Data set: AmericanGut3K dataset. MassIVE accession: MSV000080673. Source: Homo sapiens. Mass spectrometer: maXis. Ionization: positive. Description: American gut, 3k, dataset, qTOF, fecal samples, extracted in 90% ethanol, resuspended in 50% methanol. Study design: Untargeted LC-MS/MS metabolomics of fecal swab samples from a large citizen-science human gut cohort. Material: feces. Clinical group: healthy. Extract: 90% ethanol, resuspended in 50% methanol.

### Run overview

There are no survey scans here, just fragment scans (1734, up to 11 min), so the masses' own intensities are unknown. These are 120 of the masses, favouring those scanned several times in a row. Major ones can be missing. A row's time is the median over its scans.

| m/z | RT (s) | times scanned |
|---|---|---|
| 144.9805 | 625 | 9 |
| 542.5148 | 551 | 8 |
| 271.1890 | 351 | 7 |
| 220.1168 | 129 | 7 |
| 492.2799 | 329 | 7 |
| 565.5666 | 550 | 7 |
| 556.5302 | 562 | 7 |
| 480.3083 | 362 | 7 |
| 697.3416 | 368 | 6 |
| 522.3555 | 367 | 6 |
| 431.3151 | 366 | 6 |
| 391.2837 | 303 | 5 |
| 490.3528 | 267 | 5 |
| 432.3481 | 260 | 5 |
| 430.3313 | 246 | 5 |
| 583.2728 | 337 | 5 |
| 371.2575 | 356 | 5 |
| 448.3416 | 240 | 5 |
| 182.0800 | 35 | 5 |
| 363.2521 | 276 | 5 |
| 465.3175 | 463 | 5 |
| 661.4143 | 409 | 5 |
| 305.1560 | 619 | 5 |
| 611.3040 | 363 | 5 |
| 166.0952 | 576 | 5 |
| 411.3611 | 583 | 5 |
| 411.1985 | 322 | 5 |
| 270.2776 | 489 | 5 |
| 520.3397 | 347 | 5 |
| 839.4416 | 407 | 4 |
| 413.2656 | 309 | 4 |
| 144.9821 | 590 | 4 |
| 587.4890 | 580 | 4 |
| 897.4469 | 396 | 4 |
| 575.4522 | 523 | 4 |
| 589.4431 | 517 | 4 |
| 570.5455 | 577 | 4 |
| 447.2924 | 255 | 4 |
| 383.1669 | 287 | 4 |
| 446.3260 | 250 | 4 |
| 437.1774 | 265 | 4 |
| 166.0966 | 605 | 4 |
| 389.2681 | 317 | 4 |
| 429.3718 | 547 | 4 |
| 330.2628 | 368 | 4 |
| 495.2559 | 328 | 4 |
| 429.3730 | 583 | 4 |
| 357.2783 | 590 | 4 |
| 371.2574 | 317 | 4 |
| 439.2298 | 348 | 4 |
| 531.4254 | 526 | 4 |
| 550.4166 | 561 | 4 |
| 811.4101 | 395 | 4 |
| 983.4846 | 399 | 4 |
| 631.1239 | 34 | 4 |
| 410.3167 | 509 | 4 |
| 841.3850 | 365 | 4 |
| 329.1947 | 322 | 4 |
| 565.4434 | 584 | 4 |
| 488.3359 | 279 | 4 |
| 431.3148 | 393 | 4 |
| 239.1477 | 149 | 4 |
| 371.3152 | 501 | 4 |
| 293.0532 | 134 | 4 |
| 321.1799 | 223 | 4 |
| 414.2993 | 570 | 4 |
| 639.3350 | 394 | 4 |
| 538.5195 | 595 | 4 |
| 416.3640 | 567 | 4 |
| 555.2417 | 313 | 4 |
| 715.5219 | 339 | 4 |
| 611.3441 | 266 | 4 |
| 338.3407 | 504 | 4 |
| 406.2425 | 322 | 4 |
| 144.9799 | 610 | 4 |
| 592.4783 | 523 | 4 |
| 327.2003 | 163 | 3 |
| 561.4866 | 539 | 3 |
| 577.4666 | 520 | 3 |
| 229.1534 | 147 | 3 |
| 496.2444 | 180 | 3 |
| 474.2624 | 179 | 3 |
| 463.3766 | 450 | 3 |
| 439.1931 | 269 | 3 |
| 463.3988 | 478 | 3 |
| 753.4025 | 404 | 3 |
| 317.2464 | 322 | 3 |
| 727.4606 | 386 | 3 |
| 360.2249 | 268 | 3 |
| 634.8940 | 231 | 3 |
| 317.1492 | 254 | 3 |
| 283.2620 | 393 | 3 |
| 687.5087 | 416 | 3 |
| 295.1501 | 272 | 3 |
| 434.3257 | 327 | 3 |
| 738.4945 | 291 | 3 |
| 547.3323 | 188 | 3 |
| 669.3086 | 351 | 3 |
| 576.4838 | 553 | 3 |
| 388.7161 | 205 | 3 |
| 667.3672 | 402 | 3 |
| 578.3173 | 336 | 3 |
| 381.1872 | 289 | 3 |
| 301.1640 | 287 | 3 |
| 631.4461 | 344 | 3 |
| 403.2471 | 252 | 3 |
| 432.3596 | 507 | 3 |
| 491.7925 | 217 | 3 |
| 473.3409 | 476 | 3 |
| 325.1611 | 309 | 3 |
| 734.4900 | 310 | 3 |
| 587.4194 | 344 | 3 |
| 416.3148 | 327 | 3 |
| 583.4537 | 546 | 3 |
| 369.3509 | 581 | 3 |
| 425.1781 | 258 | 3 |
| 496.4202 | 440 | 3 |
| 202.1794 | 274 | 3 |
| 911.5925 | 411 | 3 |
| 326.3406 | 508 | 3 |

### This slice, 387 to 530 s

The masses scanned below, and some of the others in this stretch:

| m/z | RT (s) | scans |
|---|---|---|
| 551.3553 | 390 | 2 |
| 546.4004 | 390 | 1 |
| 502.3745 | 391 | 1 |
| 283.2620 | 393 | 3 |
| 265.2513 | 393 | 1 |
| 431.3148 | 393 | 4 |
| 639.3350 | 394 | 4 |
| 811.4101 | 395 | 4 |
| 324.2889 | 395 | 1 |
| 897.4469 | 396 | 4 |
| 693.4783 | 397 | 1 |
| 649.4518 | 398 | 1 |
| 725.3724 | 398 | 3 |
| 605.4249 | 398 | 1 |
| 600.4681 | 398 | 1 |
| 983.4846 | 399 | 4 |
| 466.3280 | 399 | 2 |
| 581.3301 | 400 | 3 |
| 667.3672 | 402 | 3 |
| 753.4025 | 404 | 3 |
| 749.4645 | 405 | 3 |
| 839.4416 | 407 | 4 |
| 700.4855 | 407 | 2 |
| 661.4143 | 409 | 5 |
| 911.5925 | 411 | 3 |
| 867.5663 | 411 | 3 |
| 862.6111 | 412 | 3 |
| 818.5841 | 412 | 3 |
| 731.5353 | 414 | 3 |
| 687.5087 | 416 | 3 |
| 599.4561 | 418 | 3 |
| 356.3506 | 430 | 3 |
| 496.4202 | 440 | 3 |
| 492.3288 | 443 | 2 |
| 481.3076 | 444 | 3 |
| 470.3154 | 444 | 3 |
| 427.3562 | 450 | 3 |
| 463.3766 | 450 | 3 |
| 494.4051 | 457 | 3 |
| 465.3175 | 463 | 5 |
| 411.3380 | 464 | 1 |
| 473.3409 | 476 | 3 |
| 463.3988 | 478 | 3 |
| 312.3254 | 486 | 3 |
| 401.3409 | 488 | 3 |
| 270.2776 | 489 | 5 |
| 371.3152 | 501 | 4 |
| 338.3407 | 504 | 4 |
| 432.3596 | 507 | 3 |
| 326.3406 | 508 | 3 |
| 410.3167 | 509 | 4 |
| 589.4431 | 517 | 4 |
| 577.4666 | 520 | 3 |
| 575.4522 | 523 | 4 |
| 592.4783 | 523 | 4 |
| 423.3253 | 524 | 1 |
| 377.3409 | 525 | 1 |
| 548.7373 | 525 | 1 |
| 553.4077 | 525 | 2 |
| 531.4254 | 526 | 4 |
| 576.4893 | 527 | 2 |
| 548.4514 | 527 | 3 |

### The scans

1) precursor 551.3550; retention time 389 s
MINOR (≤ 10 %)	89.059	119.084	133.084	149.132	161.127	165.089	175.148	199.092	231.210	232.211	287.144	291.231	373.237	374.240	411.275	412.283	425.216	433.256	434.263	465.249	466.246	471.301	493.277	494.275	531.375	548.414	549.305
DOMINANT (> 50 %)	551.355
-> Composition C29H52NaO8+; not identified further. This ion alone may not settle the call.

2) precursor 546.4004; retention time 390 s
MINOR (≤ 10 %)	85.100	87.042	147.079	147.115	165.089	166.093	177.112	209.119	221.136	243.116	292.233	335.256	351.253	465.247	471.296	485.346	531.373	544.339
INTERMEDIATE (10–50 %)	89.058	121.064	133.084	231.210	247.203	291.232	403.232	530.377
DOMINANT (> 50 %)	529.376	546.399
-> Best ion formula, uncertain: C29H56NO8+.
Peaks: 85.100 C6H13+; 121.064 C8H9O+; 147.079 C10H11O+; 147.115 C11H15+; 165.089 C10H13O2+; 231.210 C17H27+; 243.116 C19H15+; 247.203 C17H27O+; 485.346 C27H49O7+ (C2H7NO lost); 546.399 precursor

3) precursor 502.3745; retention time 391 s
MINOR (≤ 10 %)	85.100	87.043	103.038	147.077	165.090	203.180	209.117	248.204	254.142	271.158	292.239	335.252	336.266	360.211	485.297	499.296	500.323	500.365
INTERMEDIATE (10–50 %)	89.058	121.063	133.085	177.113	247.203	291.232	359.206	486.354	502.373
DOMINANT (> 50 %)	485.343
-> Best ion formula, uncertain: C27H52NO7+.
Peaks: 85.100 C6H13+; 87.043 C4H7O2+; 121.063 C8H9O+; 165.090 C10H13O2+; 247.203 C17H27O+; 485.343 C27H49O7+ (NH3 lost); 502.373 precursor

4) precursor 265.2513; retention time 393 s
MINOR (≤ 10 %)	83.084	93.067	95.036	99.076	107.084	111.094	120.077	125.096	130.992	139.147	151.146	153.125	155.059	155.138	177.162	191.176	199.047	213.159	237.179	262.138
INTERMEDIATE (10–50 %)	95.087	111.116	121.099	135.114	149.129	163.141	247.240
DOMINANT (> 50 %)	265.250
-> Likely formula C18H34O2 ([M+H-H2O]+, ion C18H33O+).

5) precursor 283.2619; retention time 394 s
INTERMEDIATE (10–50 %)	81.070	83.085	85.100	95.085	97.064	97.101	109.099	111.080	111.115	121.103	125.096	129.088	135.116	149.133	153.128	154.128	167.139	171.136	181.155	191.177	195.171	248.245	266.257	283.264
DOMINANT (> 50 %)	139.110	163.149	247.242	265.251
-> Comes out with scan 4, and the two masses fit one molecule, C18H34O2, as [M+H-H2O]+ there and [M+H]+ here. That would make the ion C18H35O2+.

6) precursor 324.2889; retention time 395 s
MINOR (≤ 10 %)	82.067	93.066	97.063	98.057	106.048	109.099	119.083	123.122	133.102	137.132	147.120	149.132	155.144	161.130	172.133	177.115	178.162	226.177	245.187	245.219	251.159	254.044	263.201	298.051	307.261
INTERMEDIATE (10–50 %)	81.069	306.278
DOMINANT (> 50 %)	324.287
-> Tentatively the lipid NAE 18:2 (C20H37NO2, [M+H]+).

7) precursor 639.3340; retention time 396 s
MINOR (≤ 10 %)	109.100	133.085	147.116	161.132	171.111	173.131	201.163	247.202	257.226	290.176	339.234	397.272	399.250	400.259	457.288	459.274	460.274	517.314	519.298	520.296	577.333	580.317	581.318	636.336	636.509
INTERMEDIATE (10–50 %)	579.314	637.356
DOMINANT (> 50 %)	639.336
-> By mass alone: 173.131 C13H17+, 161.132 C12H17+, 147.116 C11H15+, 133.085 C6H13O3+, 109.100 C8H13+.

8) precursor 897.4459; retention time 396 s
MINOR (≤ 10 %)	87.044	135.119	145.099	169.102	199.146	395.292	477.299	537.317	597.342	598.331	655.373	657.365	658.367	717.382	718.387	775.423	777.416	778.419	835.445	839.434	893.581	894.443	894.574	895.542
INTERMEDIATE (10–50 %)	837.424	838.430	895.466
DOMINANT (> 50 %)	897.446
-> Mass differences fit C6H12O6 to 717.382. By mass alone: 87.044 C4H7O2+.

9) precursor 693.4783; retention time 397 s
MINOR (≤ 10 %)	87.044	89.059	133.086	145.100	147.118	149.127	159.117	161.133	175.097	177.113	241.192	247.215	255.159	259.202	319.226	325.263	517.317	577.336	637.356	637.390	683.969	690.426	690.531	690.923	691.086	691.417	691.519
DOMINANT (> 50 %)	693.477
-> Best ion formula, uncertain: C36H69O12+. A better scan would help confirm this.

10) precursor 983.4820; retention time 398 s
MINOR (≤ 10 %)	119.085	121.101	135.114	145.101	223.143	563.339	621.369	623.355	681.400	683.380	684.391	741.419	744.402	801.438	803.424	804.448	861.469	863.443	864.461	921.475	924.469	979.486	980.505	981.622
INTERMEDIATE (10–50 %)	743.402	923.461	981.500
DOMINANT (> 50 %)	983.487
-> By mass alone: 145.101 C11H13+, 121.101 C9H13+, 119.085 C9H11+.

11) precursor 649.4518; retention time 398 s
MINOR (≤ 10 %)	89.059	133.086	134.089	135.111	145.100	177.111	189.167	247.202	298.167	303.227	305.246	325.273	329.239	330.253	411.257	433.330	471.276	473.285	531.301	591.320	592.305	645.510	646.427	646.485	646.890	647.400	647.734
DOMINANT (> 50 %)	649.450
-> By mass alone: 145.100 C11H13+, 89.059 C4H9O2+. Possible markers: 89.059 (polyethylene glycol unit).

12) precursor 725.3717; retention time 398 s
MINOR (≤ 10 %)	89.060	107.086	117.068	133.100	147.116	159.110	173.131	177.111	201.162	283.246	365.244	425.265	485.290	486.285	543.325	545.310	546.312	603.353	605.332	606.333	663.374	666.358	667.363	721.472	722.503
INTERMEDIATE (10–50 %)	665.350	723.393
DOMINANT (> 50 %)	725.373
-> Mass differences fit C2H4O2 to 665.350. By mass alone: 173.131 C13H17+, 147.116 C11H15+, 133.100 C10H13+, 89.060 C4H9O2+.

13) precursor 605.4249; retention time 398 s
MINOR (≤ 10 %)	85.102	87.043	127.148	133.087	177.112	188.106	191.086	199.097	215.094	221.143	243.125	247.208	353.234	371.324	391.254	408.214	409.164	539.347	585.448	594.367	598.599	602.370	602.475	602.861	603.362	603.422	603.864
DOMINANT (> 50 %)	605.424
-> By mass alone: 127.148 C9H19+, 87.043 C4H7O2+.

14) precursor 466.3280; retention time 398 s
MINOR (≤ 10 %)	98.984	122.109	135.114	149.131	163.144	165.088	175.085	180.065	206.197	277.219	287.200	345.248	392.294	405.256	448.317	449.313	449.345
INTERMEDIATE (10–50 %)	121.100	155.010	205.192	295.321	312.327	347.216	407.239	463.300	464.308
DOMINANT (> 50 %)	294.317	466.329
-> By mass alone: 149.131 C11H17+, 121.100 C9H13+.

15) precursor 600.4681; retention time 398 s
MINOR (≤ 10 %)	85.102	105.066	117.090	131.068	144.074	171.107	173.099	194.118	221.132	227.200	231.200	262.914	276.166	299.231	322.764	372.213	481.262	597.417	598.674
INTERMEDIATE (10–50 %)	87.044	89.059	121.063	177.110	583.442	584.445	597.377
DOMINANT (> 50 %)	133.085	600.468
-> By mass alone: 89.059 C4H9O2+, 87.044 C4H7O2+. Possible markers: 89.059 (polyethylene glycol unit). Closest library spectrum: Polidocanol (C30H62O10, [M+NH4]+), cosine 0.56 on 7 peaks; too weak to name it.

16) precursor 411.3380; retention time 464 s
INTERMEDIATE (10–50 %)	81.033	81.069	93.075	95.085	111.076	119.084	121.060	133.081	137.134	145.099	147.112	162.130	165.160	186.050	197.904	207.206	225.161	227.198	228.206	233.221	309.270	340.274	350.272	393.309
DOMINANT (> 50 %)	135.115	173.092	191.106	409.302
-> By mass alone: 135.115 C10H15+, 119.084 C9H11+, 95.085 C7H11+, 81.069 C6H9+, 81.033 C5H5O+.

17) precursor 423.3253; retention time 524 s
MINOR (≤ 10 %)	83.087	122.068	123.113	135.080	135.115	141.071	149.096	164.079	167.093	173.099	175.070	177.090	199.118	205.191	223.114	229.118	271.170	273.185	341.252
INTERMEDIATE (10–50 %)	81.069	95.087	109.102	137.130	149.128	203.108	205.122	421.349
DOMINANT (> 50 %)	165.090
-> Composition C29H43O2+; not identified further.

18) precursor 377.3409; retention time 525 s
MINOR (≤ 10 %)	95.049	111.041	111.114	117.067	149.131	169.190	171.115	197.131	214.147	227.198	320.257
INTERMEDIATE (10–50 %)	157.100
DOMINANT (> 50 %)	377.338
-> Best ion formula, uncertain: C25H45O2+.
Peaks: 95.049 C6H7O+; 149.131 C11H17+; 157.100 C12H13+; 171.115 C13H15+; 227.198 C14H27O2+ (C11H18 lost); 377.338 precursor
Structure candidates for C25H44O2 [M+H]+, most likely first: 4-nonadecoxyphenol, CCCCCCCCCCCCCCCCCCCOc1ccc(O)cc1 0.16; 3,7,11-Trimethyl-2,6,10-dodecatrienyl decanoate, CCCCCCCCCC(=O)OCC=C(C)CCC=C(C)CCC=C(C)C 0.08; 3-nonadecoxyphenol, CCCCCCCCCCCCCCCCCCCOc1cccc(O)c1 0.05; not listed 0.71

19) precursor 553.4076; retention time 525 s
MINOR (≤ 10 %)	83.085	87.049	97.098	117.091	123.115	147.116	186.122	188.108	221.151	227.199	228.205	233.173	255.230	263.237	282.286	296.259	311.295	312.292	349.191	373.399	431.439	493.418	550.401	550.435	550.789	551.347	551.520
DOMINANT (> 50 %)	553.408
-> By mass alone: 147.116 C11H15+, 123.115 C9H15+, 117.091 C6H13O2+, 83.085 C6H11+.

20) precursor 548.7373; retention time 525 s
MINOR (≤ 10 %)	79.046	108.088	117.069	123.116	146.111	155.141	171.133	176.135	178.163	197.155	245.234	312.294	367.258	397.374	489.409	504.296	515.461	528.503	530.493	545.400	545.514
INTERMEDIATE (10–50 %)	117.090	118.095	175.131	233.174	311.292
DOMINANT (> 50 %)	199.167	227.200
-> By mass alone: 123.116 C9H15+, 117.090 C6H13O2+, 117.069 C9H9+.

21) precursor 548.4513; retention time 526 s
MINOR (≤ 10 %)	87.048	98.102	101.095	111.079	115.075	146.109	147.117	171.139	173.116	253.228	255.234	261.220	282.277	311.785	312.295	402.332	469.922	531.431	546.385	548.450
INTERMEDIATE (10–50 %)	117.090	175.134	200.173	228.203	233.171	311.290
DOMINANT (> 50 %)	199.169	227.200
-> Best ion formula, uncertain: C30H62NO7+. A better scan would help confirm this.
Peaks: 115.075 C6H11O2+; 117.090 C6H13O2+; 175.134 C12H17N+•; 227.200 C14H27O2+; 548.450 precursor

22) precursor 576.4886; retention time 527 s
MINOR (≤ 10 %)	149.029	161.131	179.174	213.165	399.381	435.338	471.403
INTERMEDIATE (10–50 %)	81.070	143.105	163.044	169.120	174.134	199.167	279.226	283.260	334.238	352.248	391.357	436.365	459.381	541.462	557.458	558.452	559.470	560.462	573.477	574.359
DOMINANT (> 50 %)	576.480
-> By mass alone: 161.131 C12H17+, 81.070 C6H9+.

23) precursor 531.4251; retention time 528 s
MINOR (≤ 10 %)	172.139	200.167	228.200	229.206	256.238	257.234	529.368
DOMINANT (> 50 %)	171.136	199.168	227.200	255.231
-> Composition C30H59O7+; not identified further. A better scan would help confirm this.
Peaks: 171.136 C10H19O2+; 199.168 C12H23O2+; 255.231 C16H31O2+

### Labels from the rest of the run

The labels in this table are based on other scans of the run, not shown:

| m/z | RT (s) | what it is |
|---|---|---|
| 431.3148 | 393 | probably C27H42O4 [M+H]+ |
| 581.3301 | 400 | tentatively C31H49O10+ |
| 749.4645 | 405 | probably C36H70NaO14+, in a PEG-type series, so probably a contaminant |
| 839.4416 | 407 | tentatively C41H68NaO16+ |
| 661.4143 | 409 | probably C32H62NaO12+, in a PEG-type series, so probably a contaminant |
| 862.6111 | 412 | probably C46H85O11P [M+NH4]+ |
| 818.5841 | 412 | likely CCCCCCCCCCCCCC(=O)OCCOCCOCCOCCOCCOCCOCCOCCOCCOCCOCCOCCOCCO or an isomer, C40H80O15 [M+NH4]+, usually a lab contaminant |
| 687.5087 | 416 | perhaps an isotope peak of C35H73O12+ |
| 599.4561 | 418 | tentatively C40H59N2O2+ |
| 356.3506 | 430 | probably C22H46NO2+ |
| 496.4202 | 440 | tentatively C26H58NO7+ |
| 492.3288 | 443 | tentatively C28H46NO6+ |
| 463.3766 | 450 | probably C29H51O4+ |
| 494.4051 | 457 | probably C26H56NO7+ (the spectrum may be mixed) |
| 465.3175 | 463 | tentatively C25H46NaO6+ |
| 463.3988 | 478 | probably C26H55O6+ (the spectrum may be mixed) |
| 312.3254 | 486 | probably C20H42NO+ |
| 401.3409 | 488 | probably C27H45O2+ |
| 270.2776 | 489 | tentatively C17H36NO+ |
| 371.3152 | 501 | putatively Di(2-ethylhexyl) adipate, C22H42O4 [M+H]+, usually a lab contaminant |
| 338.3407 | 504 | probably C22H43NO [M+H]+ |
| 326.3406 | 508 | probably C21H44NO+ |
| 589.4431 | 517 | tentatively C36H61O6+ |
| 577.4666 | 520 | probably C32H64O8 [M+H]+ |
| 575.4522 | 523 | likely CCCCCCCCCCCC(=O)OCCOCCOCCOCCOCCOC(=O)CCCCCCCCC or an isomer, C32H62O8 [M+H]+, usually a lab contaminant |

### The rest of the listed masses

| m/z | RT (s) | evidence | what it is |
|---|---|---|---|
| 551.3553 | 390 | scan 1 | probably C29H52NaO8+ |
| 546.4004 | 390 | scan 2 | tentatively C29H56NO8+ |
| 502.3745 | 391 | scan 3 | tentatively C27H52NO7+ |
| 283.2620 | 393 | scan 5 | probably C18H35O2+ |
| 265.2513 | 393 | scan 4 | probably C18H34O2 [M+H-H2O]+ |
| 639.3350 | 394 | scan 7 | unassigned |
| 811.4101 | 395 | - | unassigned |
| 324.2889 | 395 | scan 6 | tentatively NAE 18:2, C20H37NO2 [M+H]+ |
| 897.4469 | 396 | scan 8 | unassigned |
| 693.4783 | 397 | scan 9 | tentatively C36H69O12+ |
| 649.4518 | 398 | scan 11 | unassigned |
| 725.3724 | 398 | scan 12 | unassigned |
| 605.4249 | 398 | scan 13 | unassigned |
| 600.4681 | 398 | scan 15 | unassigned |
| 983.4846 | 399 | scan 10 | unassigned |
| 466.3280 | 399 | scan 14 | unassigned |
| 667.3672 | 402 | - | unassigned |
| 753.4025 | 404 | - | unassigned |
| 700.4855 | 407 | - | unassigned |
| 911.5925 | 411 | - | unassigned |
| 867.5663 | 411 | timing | probably [M+Na]+ of the molecule that gives 862.6111 (C46H85O11P) |
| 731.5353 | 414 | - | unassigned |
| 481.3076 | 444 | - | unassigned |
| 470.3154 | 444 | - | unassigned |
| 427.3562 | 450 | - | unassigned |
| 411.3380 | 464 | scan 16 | unassigned |
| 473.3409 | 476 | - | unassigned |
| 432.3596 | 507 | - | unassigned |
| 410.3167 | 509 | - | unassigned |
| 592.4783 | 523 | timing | probably [M+NH4]+ of the molecule that gives 575.4522 (C32H62O8), usually a lab contaminant |
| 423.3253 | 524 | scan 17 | probably C29H43O2+ |
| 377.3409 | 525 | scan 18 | tentatively C25H45O2+ |
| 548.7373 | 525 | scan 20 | unassigned |
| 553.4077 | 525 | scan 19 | unassigned |
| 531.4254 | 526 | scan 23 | probably C30H59O7+ |
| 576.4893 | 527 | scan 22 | unassigned |
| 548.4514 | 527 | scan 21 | tentatively C30H62NO7+ |

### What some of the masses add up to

- At 412 s, 2 masses probably come from one molecule, C46H85O11P: 862.6111 [M+NH4]+ and 867.5663 [M+Na]+.
- At 523 s, 2 masses probably come from one molecule, likely CCCCCCCCCCCC(=O)OCCOCCOCCOCCOCCOC(=O)CCCCCCCCC or an isomer (C32H62O8), usually a lab contaminant: 575.4522 [M+H]+ and 592.4783 [M+NH4]+.